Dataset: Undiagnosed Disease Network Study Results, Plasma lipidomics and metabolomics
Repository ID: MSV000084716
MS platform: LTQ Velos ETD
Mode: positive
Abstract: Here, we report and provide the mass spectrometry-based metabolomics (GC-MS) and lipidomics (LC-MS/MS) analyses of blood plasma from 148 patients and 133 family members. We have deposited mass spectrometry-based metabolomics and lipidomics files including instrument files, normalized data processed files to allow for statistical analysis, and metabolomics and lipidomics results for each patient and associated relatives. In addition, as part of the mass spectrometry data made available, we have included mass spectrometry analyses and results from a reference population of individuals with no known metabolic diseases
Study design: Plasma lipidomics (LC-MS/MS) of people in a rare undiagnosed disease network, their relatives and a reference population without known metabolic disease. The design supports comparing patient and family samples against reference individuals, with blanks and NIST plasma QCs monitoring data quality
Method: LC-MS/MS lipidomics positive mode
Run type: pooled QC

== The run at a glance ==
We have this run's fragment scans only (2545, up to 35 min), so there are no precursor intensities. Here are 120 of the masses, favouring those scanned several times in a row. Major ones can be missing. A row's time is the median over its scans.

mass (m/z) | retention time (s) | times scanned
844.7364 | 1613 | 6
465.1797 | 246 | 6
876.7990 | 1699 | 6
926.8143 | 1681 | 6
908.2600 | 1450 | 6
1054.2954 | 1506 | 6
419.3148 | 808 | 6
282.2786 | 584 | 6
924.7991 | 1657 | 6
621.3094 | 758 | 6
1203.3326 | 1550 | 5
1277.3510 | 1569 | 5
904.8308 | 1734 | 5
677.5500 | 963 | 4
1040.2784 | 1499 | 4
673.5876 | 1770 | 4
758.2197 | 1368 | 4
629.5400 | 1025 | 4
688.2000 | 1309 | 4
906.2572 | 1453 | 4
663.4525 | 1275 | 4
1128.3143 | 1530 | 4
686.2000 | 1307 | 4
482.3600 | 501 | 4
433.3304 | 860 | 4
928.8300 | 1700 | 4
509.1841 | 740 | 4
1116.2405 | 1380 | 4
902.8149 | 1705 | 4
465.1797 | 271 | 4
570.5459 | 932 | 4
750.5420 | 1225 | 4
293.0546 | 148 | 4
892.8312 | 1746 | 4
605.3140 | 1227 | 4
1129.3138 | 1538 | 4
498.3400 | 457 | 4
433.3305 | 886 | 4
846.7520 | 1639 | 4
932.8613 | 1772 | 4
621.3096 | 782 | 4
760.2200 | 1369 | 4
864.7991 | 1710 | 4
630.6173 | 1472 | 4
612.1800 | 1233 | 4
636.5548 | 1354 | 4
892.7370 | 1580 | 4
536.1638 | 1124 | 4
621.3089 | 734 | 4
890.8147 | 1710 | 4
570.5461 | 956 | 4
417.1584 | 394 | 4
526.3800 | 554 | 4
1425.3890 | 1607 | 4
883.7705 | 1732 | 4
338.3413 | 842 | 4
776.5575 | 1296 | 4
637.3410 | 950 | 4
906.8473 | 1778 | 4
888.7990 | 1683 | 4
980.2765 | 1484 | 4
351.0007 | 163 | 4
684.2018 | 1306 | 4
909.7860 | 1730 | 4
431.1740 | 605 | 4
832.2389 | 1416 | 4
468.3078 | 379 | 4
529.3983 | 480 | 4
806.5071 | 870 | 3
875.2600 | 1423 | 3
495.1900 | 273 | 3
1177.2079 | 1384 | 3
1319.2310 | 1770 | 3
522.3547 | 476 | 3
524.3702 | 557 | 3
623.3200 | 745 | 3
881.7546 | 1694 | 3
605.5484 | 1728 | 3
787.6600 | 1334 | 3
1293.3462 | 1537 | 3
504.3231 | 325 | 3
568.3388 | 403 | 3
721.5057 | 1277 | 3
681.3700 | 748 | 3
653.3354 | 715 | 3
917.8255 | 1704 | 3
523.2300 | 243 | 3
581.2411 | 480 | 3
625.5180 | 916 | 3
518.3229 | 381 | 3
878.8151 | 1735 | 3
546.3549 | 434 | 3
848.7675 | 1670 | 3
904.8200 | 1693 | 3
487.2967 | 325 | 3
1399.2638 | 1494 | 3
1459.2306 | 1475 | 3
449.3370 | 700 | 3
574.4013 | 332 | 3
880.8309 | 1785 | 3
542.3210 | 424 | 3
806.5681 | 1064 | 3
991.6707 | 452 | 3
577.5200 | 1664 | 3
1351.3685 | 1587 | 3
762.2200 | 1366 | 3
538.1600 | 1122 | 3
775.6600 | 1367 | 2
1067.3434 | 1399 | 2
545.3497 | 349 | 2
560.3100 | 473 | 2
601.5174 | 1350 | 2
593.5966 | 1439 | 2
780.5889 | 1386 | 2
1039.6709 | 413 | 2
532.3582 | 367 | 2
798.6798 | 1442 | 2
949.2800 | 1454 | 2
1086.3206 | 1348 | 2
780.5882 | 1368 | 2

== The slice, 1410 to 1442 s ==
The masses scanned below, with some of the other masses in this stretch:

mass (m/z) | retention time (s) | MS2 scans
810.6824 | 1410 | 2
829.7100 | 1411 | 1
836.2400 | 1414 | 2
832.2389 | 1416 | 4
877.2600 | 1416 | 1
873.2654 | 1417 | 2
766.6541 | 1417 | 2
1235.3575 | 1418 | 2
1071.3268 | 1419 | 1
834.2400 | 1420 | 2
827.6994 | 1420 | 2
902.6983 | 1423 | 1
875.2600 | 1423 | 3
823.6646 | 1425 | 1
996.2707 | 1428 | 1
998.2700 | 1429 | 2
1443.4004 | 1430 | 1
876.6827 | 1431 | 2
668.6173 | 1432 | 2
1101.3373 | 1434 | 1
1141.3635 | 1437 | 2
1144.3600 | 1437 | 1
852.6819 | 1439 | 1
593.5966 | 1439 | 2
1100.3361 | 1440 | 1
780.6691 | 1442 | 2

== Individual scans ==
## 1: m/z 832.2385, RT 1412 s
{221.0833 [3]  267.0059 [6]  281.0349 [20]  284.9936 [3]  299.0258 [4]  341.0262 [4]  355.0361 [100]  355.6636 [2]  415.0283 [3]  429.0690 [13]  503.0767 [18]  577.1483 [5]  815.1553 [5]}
Reads as siloxane background ion. This scan alone may not settle the call.

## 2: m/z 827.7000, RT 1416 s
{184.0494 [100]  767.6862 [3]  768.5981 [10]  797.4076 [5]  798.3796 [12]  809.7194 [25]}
A weak lead: SM 43:2;O2, C48H95N2O6P, [M+H]+. This scan alone may not settle the call.

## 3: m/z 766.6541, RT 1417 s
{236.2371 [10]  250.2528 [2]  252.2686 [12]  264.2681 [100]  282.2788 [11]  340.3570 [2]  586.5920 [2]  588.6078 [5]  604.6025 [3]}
C46H88NO7+; most likely C46H89NO8 as [M+H-H2O]+. No structure assigned. Class: Sphingolipids.
Assigned peaks: 588.6078: C40H78NO+ (C6H10O6 lost); 282.2788: C18H36NO+; 264.2681: C18H34N+; 252.2686: C17H34N+; 236.2371: C16H30N+

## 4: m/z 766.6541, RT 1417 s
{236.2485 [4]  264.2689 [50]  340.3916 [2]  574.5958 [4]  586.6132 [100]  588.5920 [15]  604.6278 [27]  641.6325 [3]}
Ion formula C46H88NO7+; adduct and structure open. This scan alone may not settle the call.

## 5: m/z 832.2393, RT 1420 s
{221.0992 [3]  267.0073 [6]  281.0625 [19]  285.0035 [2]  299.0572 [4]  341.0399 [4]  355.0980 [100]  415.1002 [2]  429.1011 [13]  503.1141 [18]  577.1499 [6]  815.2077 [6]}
Reads as siloxane background ion. This scan alone may not settle the call.

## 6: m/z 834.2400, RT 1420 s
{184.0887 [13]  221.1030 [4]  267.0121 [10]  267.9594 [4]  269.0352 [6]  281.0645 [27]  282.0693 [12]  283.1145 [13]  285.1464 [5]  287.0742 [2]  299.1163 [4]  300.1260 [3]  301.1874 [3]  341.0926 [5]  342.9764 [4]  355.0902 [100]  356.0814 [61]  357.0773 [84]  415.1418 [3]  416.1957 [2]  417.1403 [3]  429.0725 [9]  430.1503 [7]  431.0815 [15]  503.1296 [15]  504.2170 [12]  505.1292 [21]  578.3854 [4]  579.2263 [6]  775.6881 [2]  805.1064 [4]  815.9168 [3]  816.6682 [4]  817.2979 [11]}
Reads as siloxane background ion. This scan alone may not settle the call.

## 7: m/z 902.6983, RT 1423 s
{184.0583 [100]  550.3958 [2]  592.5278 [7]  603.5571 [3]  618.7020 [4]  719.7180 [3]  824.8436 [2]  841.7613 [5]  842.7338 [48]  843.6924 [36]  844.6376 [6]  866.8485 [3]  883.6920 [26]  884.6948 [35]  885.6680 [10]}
Tentative composition C54H97NO7P+. This scan alone may not settle the call.

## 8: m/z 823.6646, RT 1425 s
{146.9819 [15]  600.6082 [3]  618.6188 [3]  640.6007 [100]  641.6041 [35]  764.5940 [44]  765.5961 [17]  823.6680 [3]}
C46H93N2NaO6P+; most likely C46H93N2O6P as [M+Na]+. No structure assigned. Class: Sphingolipids.
Assigned peaks: 823.6680: C46H93N2NaO6P+ precursor; 764.5940: C43H84NNaO6P+ (C3H9N lost); 146.9819: C2H5NaO4P+

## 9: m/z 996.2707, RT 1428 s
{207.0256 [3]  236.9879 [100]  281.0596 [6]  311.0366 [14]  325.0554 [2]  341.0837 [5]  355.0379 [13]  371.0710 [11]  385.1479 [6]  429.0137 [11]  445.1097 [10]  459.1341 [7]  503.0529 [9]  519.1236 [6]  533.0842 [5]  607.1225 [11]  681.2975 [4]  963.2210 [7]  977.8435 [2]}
Reads as siloxane background ion. This scan alone may not settle the call.

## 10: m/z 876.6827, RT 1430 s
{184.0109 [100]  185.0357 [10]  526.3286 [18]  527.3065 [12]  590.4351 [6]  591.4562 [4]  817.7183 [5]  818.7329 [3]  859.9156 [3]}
Tentative composition C52H95NO7P+. This scan alone may not settle the call.

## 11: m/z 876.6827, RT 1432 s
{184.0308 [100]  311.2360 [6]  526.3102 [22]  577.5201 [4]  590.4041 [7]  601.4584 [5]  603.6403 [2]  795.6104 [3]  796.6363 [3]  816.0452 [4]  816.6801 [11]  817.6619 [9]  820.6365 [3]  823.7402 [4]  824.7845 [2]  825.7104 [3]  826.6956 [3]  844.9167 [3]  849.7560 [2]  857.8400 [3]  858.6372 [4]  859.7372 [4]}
Likely the lipid PC O-44:6 (C52H94NO7P, [M+H]+). This scan alone may not settle the call.
Assigned peaks: 601.4584: C34H66O6P+; 311.2360: C22H31O+

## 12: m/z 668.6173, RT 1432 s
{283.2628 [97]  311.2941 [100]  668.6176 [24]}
Tentative composition C41H82NO5+.
Assigned peaks: 668.6176: C41H82NO5+ precursor; 311.2941: C20H39O2+; 283.2628: C18H35O2+

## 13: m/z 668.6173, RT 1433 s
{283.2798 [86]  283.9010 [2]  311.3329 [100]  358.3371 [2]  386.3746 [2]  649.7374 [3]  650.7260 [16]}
Ion formula C41H82NO5+; adduct and structure open. This scan alone may not settle the call.

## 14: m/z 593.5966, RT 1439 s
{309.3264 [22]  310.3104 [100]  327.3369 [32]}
Likely CCCCCCCCCCCCCCCCCC(=O)NCCNC(=O)CCCCCCCCCCCCCCCCC or a close isomer (C38H76N2O2, [M+H]+). Class: Fatty Acyls.
Assigned peaks: 327.3369: C20H43N2O+; 310.3104: C20H40NO+; 309.3264: C20H41N2+

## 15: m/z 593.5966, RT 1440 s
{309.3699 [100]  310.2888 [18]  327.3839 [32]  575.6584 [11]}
Tentative composition C38H77N2O2+. This scan alone may not settle the call. Much of the strong signal is not assigned to this ion.

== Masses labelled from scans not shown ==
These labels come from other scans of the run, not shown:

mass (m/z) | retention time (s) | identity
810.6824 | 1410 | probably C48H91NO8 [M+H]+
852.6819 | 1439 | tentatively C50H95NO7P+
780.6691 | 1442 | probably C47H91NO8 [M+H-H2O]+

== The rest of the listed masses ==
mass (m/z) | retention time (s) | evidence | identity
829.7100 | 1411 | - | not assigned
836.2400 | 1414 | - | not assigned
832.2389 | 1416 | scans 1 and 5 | probably a siloxane background ion
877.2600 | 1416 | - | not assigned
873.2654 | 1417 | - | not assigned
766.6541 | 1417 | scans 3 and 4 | probably C46H89NO8 [M+H-H2O]+
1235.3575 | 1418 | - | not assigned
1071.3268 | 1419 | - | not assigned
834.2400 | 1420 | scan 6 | probably a siloxane background ion
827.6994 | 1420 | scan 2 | tentatively SM 43:2;O2, C48H95N2O6P [M+H]+
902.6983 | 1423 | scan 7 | tentatively C54H97NO7P+
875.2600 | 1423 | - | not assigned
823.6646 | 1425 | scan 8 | probably C46H93N2O6P [M+Na]+
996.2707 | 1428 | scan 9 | probably a siloxane background ion
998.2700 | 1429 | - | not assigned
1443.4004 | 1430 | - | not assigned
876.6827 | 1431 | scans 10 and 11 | likely PC O-44:6, C52H94NO7P [M+H]+
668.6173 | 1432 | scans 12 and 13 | tentatively C41H82NO5+
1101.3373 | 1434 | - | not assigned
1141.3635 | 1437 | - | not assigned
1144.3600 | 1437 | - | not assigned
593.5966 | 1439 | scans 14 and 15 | likely CCCCCCCCCCCCCCCCCC(=O)NCCNC(=O)CCCCCCCCCCCCCCCCC or an isomer, C38H76N2O2 [M+H]+, usually a lab contaminant
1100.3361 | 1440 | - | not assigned